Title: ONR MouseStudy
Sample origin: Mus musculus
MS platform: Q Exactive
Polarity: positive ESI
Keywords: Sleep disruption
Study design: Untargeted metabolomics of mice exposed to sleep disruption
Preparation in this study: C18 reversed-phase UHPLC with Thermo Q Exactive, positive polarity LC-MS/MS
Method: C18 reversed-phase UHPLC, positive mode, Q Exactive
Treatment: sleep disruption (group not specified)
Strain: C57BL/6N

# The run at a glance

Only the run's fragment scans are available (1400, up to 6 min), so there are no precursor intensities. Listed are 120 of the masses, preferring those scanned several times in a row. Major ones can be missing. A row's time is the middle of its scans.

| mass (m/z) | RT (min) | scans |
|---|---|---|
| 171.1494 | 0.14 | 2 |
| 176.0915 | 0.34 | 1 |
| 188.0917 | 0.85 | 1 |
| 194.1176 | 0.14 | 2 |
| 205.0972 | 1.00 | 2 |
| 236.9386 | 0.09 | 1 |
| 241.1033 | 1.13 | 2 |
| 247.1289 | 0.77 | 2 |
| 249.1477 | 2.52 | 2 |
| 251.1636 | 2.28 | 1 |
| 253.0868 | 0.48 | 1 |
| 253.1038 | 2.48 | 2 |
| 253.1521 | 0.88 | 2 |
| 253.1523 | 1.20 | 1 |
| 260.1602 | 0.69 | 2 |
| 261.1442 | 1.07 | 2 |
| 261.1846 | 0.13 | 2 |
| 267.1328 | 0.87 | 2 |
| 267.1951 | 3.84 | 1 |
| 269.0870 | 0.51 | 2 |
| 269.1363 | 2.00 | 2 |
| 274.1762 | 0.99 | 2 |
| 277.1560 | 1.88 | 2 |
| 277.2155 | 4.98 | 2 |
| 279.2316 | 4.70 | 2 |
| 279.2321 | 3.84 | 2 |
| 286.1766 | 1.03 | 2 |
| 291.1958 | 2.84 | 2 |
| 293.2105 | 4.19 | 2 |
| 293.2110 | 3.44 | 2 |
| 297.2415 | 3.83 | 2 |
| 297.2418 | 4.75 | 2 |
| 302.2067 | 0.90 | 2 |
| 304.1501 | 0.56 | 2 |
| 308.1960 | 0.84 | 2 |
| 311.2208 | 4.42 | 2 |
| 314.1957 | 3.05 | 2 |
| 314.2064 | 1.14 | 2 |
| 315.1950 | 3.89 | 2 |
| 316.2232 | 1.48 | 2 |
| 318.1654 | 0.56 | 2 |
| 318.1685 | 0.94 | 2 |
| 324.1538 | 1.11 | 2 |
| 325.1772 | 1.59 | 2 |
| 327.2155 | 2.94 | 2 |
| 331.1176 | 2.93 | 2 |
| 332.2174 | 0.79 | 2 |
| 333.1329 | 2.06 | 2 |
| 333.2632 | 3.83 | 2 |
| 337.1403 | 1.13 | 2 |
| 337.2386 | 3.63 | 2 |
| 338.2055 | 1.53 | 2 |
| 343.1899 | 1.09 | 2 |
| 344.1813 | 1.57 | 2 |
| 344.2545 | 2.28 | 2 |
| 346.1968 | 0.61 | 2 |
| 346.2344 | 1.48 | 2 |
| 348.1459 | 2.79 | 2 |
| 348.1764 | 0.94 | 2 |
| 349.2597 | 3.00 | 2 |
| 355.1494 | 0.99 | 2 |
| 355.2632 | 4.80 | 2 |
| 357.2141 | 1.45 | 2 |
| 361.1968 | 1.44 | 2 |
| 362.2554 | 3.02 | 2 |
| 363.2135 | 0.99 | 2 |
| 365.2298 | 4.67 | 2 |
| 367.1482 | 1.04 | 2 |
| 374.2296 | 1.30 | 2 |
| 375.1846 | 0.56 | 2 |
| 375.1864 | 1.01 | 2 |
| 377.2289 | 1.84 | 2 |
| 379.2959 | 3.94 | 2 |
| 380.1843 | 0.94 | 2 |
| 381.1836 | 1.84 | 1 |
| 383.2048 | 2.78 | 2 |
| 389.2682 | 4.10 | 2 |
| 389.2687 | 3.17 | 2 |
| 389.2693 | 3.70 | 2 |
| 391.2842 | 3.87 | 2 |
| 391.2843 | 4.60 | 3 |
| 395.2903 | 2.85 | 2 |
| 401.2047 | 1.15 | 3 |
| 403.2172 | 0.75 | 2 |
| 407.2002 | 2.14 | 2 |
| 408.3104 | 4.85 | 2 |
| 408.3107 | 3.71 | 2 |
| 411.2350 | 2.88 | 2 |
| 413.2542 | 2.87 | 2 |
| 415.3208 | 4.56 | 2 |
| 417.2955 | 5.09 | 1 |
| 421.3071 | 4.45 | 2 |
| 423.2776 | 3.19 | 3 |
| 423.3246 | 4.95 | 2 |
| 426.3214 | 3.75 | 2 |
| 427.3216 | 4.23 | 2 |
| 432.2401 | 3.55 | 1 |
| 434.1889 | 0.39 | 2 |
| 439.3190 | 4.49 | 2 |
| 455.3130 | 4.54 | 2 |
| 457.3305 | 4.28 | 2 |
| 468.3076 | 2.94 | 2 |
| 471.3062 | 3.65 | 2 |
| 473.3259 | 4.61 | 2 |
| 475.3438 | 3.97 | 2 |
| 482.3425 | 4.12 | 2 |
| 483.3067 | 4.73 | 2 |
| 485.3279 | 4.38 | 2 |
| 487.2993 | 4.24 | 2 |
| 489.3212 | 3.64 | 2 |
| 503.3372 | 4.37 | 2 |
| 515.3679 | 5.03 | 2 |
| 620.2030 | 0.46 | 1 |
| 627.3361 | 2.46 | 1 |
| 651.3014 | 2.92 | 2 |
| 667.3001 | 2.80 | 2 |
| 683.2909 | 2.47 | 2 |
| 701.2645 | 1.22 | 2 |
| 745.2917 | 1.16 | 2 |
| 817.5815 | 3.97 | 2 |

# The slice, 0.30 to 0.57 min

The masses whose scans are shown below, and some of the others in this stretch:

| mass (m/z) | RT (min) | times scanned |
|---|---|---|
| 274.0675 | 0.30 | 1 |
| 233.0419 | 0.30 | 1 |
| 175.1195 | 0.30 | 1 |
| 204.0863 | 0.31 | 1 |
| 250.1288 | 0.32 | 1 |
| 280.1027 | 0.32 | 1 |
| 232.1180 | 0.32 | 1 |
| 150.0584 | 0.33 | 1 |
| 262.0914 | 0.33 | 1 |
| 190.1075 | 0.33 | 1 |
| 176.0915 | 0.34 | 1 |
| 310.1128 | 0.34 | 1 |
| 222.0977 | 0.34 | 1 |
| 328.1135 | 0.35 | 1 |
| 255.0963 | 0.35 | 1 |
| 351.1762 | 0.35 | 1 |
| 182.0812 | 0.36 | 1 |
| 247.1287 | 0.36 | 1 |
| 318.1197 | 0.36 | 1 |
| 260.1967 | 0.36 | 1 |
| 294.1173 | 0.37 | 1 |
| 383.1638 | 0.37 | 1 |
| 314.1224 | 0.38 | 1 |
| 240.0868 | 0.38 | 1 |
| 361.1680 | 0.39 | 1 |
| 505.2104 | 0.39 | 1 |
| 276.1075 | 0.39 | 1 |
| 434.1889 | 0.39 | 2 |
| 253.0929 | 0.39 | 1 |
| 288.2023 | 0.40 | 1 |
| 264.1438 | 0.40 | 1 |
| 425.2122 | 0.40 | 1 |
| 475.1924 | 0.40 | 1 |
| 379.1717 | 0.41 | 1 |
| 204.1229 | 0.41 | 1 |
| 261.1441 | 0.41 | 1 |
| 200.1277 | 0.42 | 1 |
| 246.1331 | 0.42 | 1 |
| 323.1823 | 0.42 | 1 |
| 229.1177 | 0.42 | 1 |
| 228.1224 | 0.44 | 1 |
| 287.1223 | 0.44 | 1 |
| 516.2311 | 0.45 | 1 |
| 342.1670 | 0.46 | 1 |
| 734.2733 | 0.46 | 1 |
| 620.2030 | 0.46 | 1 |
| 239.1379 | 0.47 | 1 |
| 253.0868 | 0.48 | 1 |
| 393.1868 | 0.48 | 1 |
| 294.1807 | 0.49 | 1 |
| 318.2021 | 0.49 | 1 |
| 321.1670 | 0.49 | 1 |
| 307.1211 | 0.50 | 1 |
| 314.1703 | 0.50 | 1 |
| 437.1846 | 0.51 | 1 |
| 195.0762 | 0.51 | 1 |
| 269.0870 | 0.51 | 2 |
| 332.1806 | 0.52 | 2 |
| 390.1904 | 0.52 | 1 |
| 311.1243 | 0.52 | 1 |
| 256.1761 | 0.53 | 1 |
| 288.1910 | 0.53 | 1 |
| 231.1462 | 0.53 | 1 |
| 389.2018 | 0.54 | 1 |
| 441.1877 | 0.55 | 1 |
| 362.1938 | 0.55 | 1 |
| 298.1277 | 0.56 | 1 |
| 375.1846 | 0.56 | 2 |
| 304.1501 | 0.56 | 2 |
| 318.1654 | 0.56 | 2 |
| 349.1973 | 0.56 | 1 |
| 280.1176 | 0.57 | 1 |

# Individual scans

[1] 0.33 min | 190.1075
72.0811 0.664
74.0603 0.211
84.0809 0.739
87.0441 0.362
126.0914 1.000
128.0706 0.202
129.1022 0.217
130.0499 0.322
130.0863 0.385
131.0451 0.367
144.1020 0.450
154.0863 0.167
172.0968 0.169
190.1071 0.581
The ion is C8H16NO4+. Class: Carboxylic acids and derivatives.
Fragment ions:
190.1071: C8H16NO4+ precursor
172.0968: C8H14NO3+
154.0863: C8H12NO2+
144.1020: C7H14NO2+
130.0863: C6H12NO2+
130.0499: C5H8NO3+
128.0706: C6H10NO2+
126.0914: C7H12NO+
87.0441: C4H7O2+
84.0809: C5H10N+
74.0603: C3H8NO+
72.0811: C4H10N+

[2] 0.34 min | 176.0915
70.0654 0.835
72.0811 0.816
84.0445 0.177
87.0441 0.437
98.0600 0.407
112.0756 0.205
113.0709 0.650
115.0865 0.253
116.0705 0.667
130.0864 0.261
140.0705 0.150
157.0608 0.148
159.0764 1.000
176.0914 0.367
C7H14NO4+; most likely C7H13NO4 as [M+H]+. No structure assigned. Class: Carboxylic acids and derivatives.
Fragment ions:
176.0914: C7H14NO4+ precursor
140.0705: C7H10NO2+
130.0864: C6H12NO2+
116.0705: C5H10NO2+
112.0756: C6H10NO+
98.0600: C5H8NO+
87.0441: C4H7O2+
84.0445: C4H6NO+
72.0811: C4H10N+
70.0654: C4H8N+

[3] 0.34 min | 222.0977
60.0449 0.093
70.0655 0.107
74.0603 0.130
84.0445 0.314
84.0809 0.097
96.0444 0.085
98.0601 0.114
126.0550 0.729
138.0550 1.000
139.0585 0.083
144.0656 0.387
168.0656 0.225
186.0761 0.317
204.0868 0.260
C8H16NO6+; most likely C8H15NO6 as [M+H]+. No structure assigned. Class: Organooxygen compounds.
Candidates for C8H15NO6 [M+H]+, with the chance of each:
N-Acetyl-D-Mannosamine, CC(=O)NC(C=O)C(O)C(O)C(O)CO 11%
N-acetylglucosamine, CC(=O)NC1C(O)OC(CO)C(O)C1O 10%
CN(C=O)C1C(O)OC(CO)C(O)C1O 4%
none of these 75%
Fragment ions:
204.0868: C8H14NO5+
186.0761: C8H12NO4+
168.0656: C8H10NO3+
144.0656: C6H10NO3+
138.0550: C7H8NO2+
126.0550: C6H8NO2+
98.0601: C5H8NO+
96.0444: C5H6NO+
84.0809: C5H10N+
84.0445: C4H6NO+
74.0603: C3H8NO+
70.0655: C4H8N+
60.0449: C2H6NO+

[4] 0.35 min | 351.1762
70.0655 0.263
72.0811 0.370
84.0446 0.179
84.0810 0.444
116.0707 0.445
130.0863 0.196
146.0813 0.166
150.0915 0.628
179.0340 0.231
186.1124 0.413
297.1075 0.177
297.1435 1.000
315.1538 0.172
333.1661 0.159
Best ion formula, uncertain: C14H27N2O8+.
Fragment ions:
333.1661: C14H25N2O7+
315.1538: C14H23N2O6+
297.1435: C14H21N2O5+
186.1124: C9H16NO3+
179.0340: C9H7O4+
150.0915: C9H12NO+
146.0813: C6H12NO3+
130.0863: C6H12NO2+
116.0707: C5H10NO2+
84.0810: C5H10N+
84.0446: C4H6NO+
72.0811: C4H10N+
70.0655: C4H8N+

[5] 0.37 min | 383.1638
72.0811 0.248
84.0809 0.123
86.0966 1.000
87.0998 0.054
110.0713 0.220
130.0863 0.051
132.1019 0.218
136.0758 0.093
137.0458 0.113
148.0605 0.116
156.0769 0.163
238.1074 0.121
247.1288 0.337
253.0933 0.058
Fragments with one fitting formula: 136.0758 C8H10NO+, 130.0863 C6H12NO2+, 86.0966 C5H12N+, 84.0809 C5H10N+, 72.0811 C4H10N+. Possible markers: 86.0966 (leucine or isoleucine immonium).

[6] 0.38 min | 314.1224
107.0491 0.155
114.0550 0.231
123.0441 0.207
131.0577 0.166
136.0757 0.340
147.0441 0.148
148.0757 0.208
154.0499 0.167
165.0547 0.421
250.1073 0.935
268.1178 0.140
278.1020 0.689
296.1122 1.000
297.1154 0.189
C14H20NO7+; most likely C14H19NO7 as [M+H]+. No structure assigned. Class: Carboxylic acids and derivatives.
Candidates for C14H19NO7 [M+H]+, with the chance of each:
O=C(O)C(Cc1ccc(O)cc1)NCC1(O)OCC(O)C1O (in silico) 13%
O=C(O)C(Cc1ccc(O)cc1)NCC(=O)C(O)C(O)CO (in silico) 6%
none of these 81%
Fragment ions:
296.1122: C14H18NO6+
278.1020: C14H16NO5+
268.1178: C13H18NO5+
250.1073: C13H16NO4+
165.0547: C9H9O3+
154.0499: C7H8NO3+
148.0757: C9H10NO+
147.0441: C9H7O2+
136.0757: C8H10NO+
123.0441: C7H7O2+
114.0550: C5H8NO2+
107.0491: C7H7O+

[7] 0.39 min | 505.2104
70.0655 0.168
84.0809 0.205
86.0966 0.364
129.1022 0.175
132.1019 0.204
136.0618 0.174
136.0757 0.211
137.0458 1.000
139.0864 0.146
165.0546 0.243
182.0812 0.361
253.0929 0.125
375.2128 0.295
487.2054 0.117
Fragments with one fitting formula: 86.0966 C5H12N+, 84.0809 C5H10N+, 70.0655 C4H8N+. Possible markers: 86.0966 (leucine or isoleucine immonium), 84.0809 (lysine or pipecolate immonium), 70.0655 (proline immonium).

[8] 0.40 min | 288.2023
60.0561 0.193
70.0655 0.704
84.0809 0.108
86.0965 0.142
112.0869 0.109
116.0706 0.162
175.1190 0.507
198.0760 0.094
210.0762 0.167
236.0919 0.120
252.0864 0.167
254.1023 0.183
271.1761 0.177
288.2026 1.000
The ion is C12H26N5O3+. Class: Carboxylic acids and derivatives.
Candidates for C12H25N5O3 [M+H]+, with the chance of each:
Arginylleucine, CC(C)CC(NC(=O)C(N)CCCNC(=N)N)C(=O)O 5%
LR dipeptide, CC(C)CC(N)C(=O)NC(CCCN=C(N)N)C(=O)O 4%
CCC(C)C(NC(=O)C(N)CCCN=C(N)N)C(=O)O 4%
isoleucylarginine, CCC(C)C(N)C(=O)NC(CCCN=C(N)N)C(=O)O 3%
none of these 84%
Fragment ions:
288.2026: C12H26N5O3+ precursor
271.1761: C12H23N4O3+
175.1190: C6H15N4O2+
116.0706: C5H10NO2+
112.0869: C5H10N3+
86.0965: C5H12N+
84.0809: C5H10N+
70.0655: C4H8N+

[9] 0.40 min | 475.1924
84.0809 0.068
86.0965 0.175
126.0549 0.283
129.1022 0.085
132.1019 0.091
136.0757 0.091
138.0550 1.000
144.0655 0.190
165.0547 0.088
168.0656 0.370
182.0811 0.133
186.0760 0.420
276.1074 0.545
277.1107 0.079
Tentative formulas, best first: C20H31N2O11+, score 0.61. Assuming C20H31N2O11+: fragments: 276.1074 C11H18NO7+, 186.0760 C8H12NO4+, 182.0811 C9H12NO3+, 168.0656 C8H10NO3+, 165.0547 C9H9O3+, 144.0655 C6H10NO3+, 138.0550 C7H8NO2+, 136.0757 C8H10NO+, 132.1019 C6H14NO2+, 129.1022 C6H13N2O+, 126.0549 C6H8NO2+, 86.0965 C5H12N+, 84.0809 C5H10N+.

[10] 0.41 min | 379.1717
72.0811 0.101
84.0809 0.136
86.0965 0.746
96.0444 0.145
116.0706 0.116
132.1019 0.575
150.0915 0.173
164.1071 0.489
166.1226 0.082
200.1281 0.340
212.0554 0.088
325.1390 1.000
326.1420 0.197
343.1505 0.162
C15H27N2O9+; most likely C15H26N2O9 as [M+H]+. No structure assigned. Class: Carboxylic acids and derivatives.
Fragment ions:
343.1505: C15H23N2O7+
325.1390: C15H21N2O6+
200.1281: C10H18NO3+
166.1226: C10H16NO+
164.1071: C10H14NO+
150.0915: C9H12NO+
132.1019: C6H14NO2+
116.0706: C5H10NO2+
96.0444: C5H6NO+
86.0965: C5H12N+
84.0809: C5H10N+
72.0811: C4H10N+

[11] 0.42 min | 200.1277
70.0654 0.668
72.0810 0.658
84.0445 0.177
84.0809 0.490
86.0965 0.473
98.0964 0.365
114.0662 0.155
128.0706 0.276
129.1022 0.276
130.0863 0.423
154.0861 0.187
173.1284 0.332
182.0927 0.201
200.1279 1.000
The ion is C10H18NO3+.
Fragment ions:
200.1279: C10H18NO3+ precursor
154.0861: C8H12NO2+
130.0863: C6H12NO2+
128.0706: C6H10NO2+
98.0964: C6H12N+
86.0965: C5H12N+
84.0809: C5H10N+
84.0445: C4H6NO+
72.0810: C4H10N+
70.0654: C4H8N+

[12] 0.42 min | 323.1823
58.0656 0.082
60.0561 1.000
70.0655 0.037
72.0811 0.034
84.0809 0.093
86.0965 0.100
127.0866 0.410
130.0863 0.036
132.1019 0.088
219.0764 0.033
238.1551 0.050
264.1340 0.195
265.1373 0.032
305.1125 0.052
Best ion formula, uncertain: C14H23N6O3+.
Fragment ions:
264.1340: C13H18N3O3+
238.1551: C12H20N3O2+
132.1019: C6H14NO2+
127.0866: C6H11N2O+
86.0965: C5H12N+
84.0809: C5H10N+
58.0656: C3H8N+

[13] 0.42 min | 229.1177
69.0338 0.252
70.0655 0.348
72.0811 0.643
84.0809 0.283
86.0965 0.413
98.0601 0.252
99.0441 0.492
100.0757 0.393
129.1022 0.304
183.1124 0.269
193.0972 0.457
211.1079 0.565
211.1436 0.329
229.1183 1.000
The ion is C10H17N2O4+.
Fragment ions:
229.1183: C10H17N2O4+ precursor
211.1079: C10H15N2O3+
193.0972: C10H13N2O2+
183.1124: C9H15N2O2+
129.1022: C6H13N2O+
100.0757: C5H10NO+
99.0441: C5H7O2+
98.0601: C5H8NO+
86.0965: C5H12N+
84.0809: C5H10N+
72.0811: C4H10N+
70.0655: C4H8N+
69.0338: C4H5O+

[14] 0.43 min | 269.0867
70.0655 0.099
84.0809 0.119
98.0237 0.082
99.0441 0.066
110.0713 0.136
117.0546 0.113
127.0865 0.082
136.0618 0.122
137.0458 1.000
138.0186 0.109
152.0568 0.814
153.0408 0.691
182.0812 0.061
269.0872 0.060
C10H13N4O5+; most likely C10H12N4O5 as [M+H]+. No structure assigned.
Fragment ions:
269.0872: C10H13N4O5+ precursor
182.0812: C9H12NO3+
153.0408: C5H5N4O2+
138.0186: C6H4NO3+
137.0458: C5H5N4O+
127.0865: C6H11N2O+
117.0546: C5H9O3+
110.0713: C5H8N3+
99.0441: C5H7O2+
98.0237: C4H4NO2+
84.0809: C5H10N+
70.0655: C4H8N+

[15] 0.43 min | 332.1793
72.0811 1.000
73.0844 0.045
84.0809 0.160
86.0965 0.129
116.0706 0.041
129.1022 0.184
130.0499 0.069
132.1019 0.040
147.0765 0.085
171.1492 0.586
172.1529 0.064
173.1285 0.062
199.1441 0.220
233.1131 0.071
C14H26N3O6+; most likely C14H25N3O6 as [M+H]+. No structure assigned.
Candidates for C14H25N3O6 [M+H]+, with the chance of each:
Val-Val-Asp, CC(C)C(N)C(=O)NC(C(=O)NC(CC(=O)O)C(=O)O)C(C)C 10%
none of these 90%
Fragment ions:
233.1131: C9H17N2O5+
199.1441: C10H19N2O2+
173.1285: C8H17N2O2+
171.1492: C9H19N2O+
147.0765: C5H11N2O3+
132.1019: C6H14NO2+
130.0499: C5H8NO3+
129.1022: C6H13N2O+
116.0706: C5H10NO2+
86.0965: C5H12N+
84.0809: C5H10N+
72.0811: C4H10N+

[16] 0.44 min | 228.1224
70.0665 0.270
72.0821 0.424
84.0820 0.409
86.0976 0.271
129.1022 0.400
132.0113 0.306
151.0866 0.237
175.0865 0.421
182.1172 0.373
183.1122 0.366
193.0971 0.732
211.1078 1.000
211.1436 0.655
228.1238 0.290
The ion is C11H18NO4+. This scan alone may not settle the call. Some main peaks are unassigned, so the spectrum may be mixed.

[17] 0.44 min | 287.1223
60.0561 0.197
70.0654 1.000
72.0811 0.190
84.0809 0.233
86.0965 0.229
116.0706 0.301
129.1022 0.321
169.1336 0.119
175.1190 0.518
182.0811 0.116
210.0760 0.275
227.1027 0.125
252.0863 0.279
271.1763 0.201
Best ion formula, uncertain: C12H19N2O6+.
Fragment ions:
252.0863: C12H14NO5+
227.1027: C10H15N2O4+
210.0760: C10H12NO4+
182.0811: C9H12NO3+
169.1336: C9H17N2O+
129.1022: C6H13N2O+
116.0706: C5H10NO2+
86.0965: C5H12N+
84.0809: C5H10N+
72.0811: C4H10N+
70.0654: C4H8N+

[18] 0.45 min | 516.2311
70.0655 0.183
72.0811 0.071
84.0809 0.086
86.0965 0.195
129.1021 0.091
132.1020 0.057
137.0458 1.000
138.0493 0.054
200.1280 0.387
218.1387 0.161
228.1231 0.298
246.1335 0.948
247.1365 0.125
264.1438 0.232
Fragments with one fitting formula: 132.1020 C6H14NO2+, 86.0965 C5H12N+, 84.0809 C5H10N+, 72.0811 C4H10N+, 70.0655 C4H8N+. Possible markers: 86.0965 (leucine or isoleucine immonium), 70.0655 (proline immonium).

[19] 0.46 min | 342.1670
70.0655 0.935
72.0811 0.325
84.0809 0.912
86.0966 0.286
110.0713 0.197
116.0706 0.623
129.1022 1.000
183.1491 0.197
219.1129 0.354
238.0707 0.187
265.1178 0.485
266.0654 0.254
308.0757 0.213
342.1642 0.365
C15H24N3O6+; most likely C15H23N3O6 as [M+H]+. No structure assigned.
Candidates for C15H23N3O6 [M+H]+, with the chance of each:
Glu-Pro-Pro, NC(CCC(=O)O)C(=O)N1CCCC1C(=O)N1CCCC1C(=O)O 10%
none of these 90%
Fragment ions:
342.1642: C15H24N3O6+ precursor
265.1178: C13H17N2O4+
238.0707: C11H12NO5+
219.1129: C12H15N2O2+
183.1491: C10H19N2O+
129.1022: C6H13N2O+
116.0706: C5H10NO2+
110.0713: C5H8N3+
86.0966: C5H12N+
84.0809: C5H10N+
72.0811: C4H10N+
70.0655: C4H8N+

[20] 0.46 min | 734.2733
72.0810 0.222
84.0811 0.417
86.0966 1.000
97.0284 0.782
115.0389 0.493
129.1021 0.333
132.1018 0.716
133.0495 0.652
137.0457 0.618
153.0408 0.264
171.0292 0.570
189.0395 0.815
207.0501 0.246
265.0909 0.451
Fragments with one fitting formula: 115.0389 C5H7O3+, 86.0966 C5H12N+, 84.0811 C5H10N+, 72.0810 C4H10N+. Possible markers: 86.0966 (leucine or isoleucine immonium), 84.0811 (lysine or pipecolate immonium).

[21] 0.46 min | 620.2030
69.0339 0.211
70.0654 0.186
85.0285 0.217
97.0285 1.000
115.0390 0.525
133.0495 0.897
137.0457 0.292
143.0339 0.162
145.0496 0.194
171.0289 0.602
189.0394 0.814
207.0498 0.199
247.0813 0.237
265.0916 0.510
C22H38NO19+; most likely C22H34O19 as [M+NH4]+. No structure assigned. Class: Organooxygen compounds.
Candidates for C22H34O19 [M+NH4]+, with the chance of each:
Ribocitrin, O=C(O)CCC(CC(=O)O)(OC1OC(CO)C(OC2OC(CO)C(O)C2OC2OC(CO)C(O)C2O)C1O)C(=O)O 43%
O=C(O)CCC(CC(=O)O)(OC1OC(CO)C(OC2OC(CO)C(O)C2O)C1OC1OC(CO)C(O)C1O)C(=O)O 11%
none of these 46%
Fragment ions:
265.0916: C10H17O8+
247.0813: C10H15O7+
207.0498: C7H11O7+
189.0394: C7H9O6+
171.0289: C7H7O5+
145.0496: C6H9O4+
143.0339: C6H7O4+
133.0495: C5H9O4+
115.0390: C5H7O3+
97.0285: C5H5O2+
85.0285: C4H5O2+
69.0339: C4H5O+

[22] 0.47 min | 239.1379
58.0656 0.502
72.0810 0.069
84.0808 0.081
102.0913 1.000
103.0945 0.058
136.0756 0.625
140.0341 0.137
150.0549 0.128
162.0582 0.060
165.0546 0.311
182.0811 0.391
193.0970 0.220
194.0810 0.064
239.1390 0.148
Best ion formula, uncertain: C12H19N2O3+. This scan alone may not settle the call.
Fragment ions:
239.1390: C12H19N2O3+ precursor
194.0810: C10H12NO3+
193.0970: C10H13N2O2+
182.0811: C9H12NO3+
165.0546: C9H9O3+
150.0549: C8H8NO2+
140.0341: C6H6NO3+
136.0756: C8H10NO+
102.0913: C5H12NO+
84.0808: C5H10N+
72.0810: C4H10N+
58.0656: C3H8N+

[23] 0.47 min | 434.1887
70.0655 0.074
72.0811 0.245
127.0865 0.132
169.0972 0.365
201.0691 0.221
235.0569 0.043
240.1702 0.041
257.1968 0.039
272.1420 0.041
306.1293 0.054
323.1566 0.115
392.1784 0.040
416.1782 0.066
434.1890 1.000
C17H32N5O4S2+; most likely C17H31N5O4S2 as [M+H]+. No structure assigned. Class: Carboxylic acids and derivatives.
Fragment ions:
434.1890: C17H32N5O4S2+ precursor
416.1782: C17H30N5O3S2+
392.1784: C15H30N5O3S2+
323.1566: C12H27N4O2S2+
306.1293: C12H24N3O2S2+
272.1420: C12H22N3O2S+
257.1968: C12H25N4O2+
240.1702: C12H22N3O2+
169.0972: C8H13N2O2+
127.0865: C6H11N2O+
72.0811: C4H10N+
70.0655: C4H8N+

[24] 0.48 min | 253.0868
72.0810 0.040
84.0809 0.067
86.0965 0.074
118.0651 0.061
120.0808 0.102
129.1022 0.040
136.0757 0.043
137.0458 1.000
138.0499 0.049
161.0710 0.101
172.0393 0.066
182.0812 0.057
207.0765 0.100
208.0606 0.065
Fragments with one fitting formula: 120.0808 C8H10N+, 118.0651 C8H8N+, 86.0965 C5H12N+, 84.0809 C5H10N+.

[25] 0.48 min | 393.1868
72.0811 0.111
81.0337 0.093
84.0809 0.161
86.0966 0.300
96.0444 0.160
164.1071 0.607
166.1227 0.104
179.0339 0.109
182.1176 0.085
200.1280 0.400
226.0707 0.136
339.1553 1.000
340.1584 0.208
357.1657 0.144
C16H29N2O9+; most likely C16H28N2O9 as [M+H]+. No structure assigned.
Fragment ions:
357.1657: C16H25N2O7+
339.1553: C16H23N2O6+
200.1280: C10H18NO3+
182.1176: C10H16NO2+
179.0339: C9H7O4+
166.1227: C10H16NO+
164.1071: C10H14NO+
96.0444: C5H6NO+
86.0966: C5H12N+
84.0809: C5H10N+
81.0337: C5H5O+
72.0811: C4H10N+

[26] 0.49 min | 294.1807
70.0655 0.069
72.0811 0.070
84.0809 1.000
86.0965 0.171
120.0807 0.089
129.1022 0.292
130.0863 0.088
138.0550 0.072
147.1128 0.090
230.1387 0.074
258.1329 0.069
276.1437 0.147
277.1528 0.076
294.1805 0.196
The ion is C15H24N3O3+. Class: Carboxylic acids and derivatives.
Fragment ions:
294.1805: C15H24N3O3+ precursor
147.1128: C6H15N2O2+
138.0550: C7H8NO2+
130.0863: C6H12NO2+
129.1022: C6H13N2O+
120.0807: C8H10N+
86.0965: C5H12N+
84.0809: C5H10N+
72.0811: C4H10N+
70.0655: C4H8N+

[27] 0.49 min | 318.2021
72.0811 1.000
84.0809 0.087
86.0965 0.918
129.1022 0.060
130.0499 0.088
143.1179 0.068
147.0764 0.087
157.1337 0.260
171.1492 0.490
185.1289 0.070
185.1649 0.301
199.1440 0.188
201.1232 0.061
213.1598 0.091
C14H28N3O5+; most likely C14H27N3O5 as [M+H]+. No structure assigned. Class: Polypeptides.
Fragment ions:
213.1598: C11H21N2O2+
201.1232: C9H17N2O3+
199.1440: C10H19N2O2+
185.1649: C10H21N2O+
185.1289: C9H17N2O2+
171.1492: C9H19N2O+
157.1337: C8H17N2O+
147.0764: C5H11N2O3+
143.1179: C7H15N2O+
130.0499: C5H8NO3+
129.1022: C6H13N2O+
86.0965: C5H12N+
84.0809: C5H10N+
72.0811: C4H10N+

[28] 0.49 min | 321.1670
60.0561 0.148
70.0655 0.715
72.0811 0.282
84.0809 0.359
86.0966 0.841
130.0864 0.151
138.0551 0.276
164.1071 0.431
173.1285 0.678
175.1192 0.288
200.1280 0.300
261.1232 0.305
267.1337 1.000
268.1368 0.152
Best ion formula, uncertain: C13H25N2O7+. This scan alone may not settle the call.
Fragment ions:
267.1337: C13H19N2O4+
200.1280: C10H18NO3+
173.1285: C8H17N2O2+
164.1071: C10H14NO+
138.0551: C7H8NO2+
130.0864: C6H12NO2+
86.0966: C5H12N+
84.0809: C5H10N+
72.0811: C4H10N+
70.0655: C4H8N+

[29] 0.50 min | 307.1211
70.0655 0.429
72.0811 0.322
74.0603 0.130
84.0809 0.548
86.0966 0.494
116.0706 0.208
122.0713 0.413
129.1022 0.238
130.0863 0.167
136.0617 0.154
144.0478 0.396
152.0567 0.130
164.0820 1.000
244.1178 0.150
Best ion formula, uncertain: C14H19N4O2S+. This scan alone may not settle the call.
Fragment ions:
164.0820: C8H10N3O+
144.0478: C6H10NOS+
130.0863: C6H12NO2+
129.1022: C6H13N2O+
122.0713: C6H8N3+
116.0706: C5H10NO2+
86.0966: C5H12N+
84.0809: C5H10N+
74.0603: C3H8NO+
72.0811: C4H10N+
70.0655: C4H8N+

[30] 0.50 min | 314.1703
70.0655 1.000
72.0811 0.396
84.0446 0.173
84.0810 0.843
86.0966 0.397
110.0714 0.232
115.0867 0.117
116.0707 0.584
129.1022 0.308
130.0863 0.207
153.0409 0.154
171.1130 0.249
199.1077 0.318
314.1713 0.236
C14H24N3O5+; most likely C14H23N3O5 as [M+H]+. No structure assigned.
Fragment ions:
314.1713: C14H24N3O5+ precursor
199.1077: C9H15N2O3+
171.1130: C8H15N2O2+
130.0863: C6H12NO2+
129.1022: C6H13N2O+
116.0707: C5H10NO2+
115.0867: C5H11N2O+
110.0714: C5H8N3+
86.0966: C5H12N+
84.0810: C5H10N+
84.0446: C4H6NO+
72.0811: C4H10N+
70.0655: C4H8N+

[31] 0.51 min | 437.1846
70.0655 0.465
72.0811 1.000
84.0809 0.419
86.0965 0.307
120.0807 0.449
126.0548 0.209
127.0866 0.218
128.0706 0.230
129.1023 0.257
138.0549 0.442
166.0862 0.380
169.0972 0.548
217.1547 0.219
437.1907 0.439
Fragments with one fitting formula: 120.0807 C8H10N+, 86.0965 C5H12N+, 84.0809 C5H10N+, 72.0811 C4H10N+, 70.0655 C4H8N+. Possible markers: 120.0807 (phenylalanine immonium), 86.0965 (leucine or isoleucine immonium), 84.0809 (lysine or pipecolate immonium). Tentative formulas, best first: C20H29N4O5S+, score 0.21.

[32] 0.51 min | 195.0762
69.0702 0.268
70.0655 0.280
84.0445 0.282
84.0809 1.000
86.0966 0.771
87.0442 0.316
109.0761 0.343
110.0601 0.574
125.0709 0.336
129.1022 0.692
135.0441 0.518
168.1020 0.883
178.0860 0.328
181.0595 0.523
Best ion formula, uncertain: C9H11N2O3+.

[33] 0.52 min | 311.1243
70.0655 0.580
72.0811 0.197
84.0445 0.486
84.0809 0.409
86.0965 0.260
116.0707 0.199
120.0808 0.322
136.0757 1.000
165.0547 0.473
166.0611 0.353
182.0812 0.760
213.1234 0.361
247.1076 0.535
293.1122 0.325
Formula C14H18N2O6, ion [M+H]+. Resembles alpha-Glutamyl-Tyrosine (NC(CCC(=O)O)C(=O)NC(Cc1ccc(O)cc1)C(=O)O) but not peak for peak; possibly an isomer. Belongs to Organic acids and derivatives > Carboxylic acids and derivatives.
Fragment ions:
293.1122: C14H17N2O5+
247.1076: C13H15N2O3+
213.1234: C10H17N2O3+
182.0812: C9H12NO3+
165.0547: C9H9O3+
136.0757: C8H10NO+
120.0808: C8H10N+
116.0707: C5H10NO2+
86.0965: C5H12N+
84.0809: C5H10N+
84.0445: C4H6NO+

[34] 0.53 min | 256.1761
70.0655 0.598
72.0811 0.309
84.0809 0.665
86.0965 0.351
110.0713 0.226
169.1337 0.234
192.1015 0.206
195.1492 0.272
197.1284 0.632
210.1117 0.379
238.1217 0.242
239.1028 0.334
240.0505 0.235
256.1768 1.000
C11H22N5O2+; most likely C11H21N5O2 as [M+H]+. No structure assigned. This scan alone may not settle the call.
Candidates for C11H21N5O2 [M+H]+, with the chance of each:
CC(C)C1NC(=O)C(CCCNC(=N)N)NC1=O (in silico) 13%
none of these 87%
Fragment ions:
256.1768: C11H22N5O2+ precursor
210.1117: C9H14N4O2+•
197.1284: C10H17N2O2+
192.1015: C9H12N4O+•
169.1337: C9H17N2O+
110.0713: C5H8N3+
86.0965: C5H12N+
84.0809: C5H10N+
72.0811: C4H10N+
70.0655: C4H8N+

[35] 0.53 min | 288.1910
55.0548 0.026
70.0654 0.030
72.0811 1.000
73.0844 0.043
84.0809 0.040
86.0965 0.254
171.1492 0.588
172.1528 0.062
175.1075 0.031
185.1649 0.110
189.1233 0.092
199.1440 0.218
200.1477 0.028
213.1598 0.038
C13H26N3O4+; most likely C13H25N3O4 as [M+H]+. No structure assigned. Class: Polypeptides.
Candidates for C13H25N3O4 [M+H]+, with the chance of each:
Val-Val-Ala, CC(NC(=O)C(NC(=O)C(N)C(C)C)C(C)C)C(=O)O 27%
Val-Ala-Val, CC(NC(=O)C(N)C(C)C)C(=O)NC(C(=O)O)C(C)C 7%
none of these 66%
Fragment ions:
199.1440: C10H19N2O2+
189.1233: C8H17N2O3+
185.1649: C10H21N2O+
171.1492: C9H19N2O+
86.0965: C5H12N+
84.0809: C5H10N+
72.0811: C4H10N+

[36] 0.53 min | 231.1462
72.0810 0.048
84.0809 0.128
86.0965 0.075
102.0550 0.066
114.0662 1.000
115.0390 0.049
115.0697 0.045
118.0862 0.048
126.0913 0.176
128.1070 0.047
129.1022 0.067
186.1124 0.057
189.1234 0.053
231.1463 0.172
C9H19N4O3+; most likely C9H18N4O3 as [M+H]+. No structure assigned. Class: Carboxylic acids and derivatives. This scan alone may not settle the call.
Fragment ions:
231.1463: C9H19N4O3+ precursor
189.1234: C8H17N2O3+
129.1022: C6H13N2O+
128.1070: C7H14NO+
126.0913: C7H12NO+
118.0862: C5H12NO2+
115.0390: C5H7O3+
114.0662: C4H8N3O+
102.0550: C4H8NO2+
86.0965: C5H12N+
84.0809: C5H10N+
72.0810: C4H10N+

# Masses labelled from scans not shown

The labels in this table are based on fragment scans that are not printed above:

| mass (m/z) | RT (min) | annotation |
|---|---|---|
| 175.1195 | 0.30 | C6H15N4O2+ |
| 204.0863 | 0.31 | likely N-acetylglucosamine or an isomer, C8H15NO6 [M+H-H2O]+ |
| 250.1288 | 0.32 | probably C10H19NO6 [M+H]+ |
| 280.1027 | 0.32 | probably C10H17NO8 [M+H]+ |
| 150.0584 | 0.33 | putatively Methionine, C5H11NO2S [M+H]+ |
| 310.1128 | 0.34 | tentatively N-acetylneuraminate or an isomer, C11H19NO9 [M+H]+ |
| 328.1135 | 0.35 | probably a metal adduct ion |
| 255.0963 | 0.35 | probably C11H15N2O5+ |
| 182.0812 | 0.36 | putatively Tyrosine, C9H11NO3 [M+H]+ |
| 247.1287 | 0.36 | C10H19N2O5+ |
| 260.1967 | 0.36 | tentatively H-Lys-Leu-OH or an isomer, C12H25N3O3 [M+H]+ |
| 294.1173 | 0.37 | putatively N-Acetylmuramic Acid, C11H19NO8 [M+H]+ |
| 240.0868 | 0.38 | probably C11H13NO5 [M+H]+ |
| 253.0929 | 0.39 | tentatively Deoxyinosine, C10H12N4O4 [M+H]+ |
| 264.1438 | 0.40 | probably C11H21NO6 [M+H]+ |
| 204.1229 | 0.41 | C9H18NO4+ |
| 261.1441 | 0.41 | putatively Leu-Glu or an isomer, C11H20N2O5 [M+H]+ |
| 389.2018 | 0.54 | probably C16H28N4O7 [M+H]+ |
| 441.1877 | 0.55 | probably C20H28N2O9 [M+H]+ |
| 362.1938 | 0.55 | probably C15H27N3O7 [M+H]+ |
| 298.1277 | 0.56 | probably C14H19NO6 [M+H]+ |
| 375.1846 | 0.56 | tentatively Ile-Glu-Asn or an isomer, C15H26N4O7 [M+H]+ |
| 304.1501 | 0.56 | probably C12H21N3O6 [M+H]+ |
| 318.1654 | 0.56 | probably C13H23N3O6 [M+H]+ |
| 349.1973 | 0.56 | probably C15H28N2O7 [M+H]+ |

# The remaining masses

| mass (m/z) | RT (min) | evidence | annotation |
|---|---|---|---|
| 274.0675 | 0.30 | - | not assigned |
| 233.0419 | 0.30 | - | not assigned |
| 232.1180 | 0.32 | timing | probably [M+H-H2O]+ of the molecule that gives 250.1288 (C10H19NO6) |
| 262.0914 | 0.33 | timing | probably [M+H-H2O]+ of the molecule that gives 280.1027 (C10H17NO8) |
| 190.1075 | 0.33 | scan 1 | C8H16NO4+ |
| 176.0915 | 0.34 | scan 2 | probably C7H13NO4 [M+H]+ |
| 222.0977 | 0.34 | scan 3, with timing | probably [M+H]+ of the molecule that gives 204.0863 (likely N-acetylglucosamine or an isomer) |
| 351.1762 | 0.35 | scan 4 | tentatively C14H27N2O8+ |
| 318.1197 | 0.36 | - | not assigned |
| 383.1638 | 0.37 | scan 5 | not assigned |
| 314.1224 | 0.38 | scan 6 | probably C14H19NO7 [M+H]+ |
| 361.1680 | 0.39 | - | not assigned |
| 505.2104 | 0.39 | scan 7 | not assigned |
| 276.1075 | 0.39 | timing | probably [M+H-H2O]+ of the molecule that gives 294.1173 (putatively N-Acetylmuramic Acid) |
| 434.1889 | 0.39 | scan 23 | probably C17H31N5O4S2 [M+H]+ |
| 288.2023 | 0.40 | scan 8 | C12H26N5O3+ |
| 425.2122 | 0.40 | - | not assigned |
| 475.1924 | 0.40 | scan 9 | not assigned |
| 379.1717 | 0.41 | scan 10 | probably C15H26N2O9 [M+H]+ |
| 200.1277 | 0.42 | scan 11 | C10H18NO3+ |
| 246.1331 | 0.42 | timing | probably [M+H-H2O]+ of the molecule that gives 264.1438 (C11H21NO6) |
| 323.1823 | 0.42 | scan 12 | tentatively C14H23N6O3+ |
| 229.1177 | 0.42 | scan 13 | C10H17N2O4+ |
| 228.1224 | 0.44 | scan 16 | probably C11H18NO4+ (the spectrum may be mixed) |
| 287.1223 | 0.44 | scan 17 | tentatively C12H19N2O6+ |
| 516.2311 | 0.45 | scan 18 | not assigned |
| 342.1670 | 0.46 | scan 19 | probably C15H23N3O6 [M+H]+ |
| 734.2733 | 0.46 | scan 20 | not assigned |
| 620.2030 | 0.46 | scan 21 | probably C22H34O19 [M+NH4]+ |
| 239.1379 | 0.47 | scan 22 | tentatively C12H19N2O3+ |
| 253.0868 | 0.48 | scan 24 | not assigned |
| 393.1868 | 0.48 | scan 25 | probably C16H28N2O9 [M+H]+ |
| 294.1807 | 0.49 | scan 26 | C15H24N3O3+ |
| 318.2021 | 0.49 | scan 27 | probably C14H27N3O5 [M+H]+ |
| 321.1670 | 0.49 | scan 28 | tentatively C13H25N2O7+ |
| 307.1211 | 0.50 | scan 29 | tentatively C14H19N4O2S+ |
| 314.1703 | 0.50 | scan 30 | probably C14H23N3O5 [M+H]+ |
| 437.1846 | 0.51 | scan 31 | not assigned |
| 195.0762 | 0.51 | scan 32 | tentatively C9H11N2O3+ |
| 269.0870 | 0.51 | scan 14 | probably C10H12N4O5 [M+H]+ |
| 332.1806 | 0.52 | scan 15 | probably C14H25N3O6 [M+H]+ |
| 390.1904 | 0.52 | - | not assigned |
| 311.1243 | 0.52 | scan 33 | tentatively alpha-Glutamyl-Tyrosine or an isomer, C14H18N2O6 [M+H]+ |
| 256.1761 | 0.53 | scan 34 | probably C11H21N5O2 [M+H]+ |
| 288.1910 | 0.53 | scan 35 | probably C13H25N3O4 [M+H]+ |
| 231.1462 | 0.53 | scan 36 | probably C9H18N4O3 [M+H]+ |
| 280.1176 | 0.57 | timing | probably [M+H-H2O]+ of the molecule that gives 298.1277 (C14H19NO6) |

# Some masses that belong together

- At 0.31 min, 2 masses probably come from one molecule, likely N-acetylglucosamine or an isomer (C8H15NO6): 204.0863 [M+H-H2O]+ and 222.0977 [M+H]+.
- At 0.32 min, 2 masses probably come from one molecule, C10H19NO6: 250.1288 [M+H]+ and 232.1180 [M+H-H2O]+.
- At 0.32 min, 2 masses probably come from one molecule, C10H17NO8: 280.1027 [M+H]+ and 262.0914 [M+H-H2O]+.
- At 0.37 min, 2 masses probably come from one molecule, putatively N-Acetylmuramic Acid (C11H19NO8): 294.1173 [M+H]+ and 276.1075 [M+H-H2O]+.
- At 0.40 min, 2 masses probably come from one molecule, C11H21NO6: 264.1438 [M+H]+ and 246.1331 [M+H-H2O]+.
- At 0.56 min, 2 masses probably come from one molecule, C14H19NO6: 298.1277 [M+H]+ and 280.1176 [M+H-H2O]+.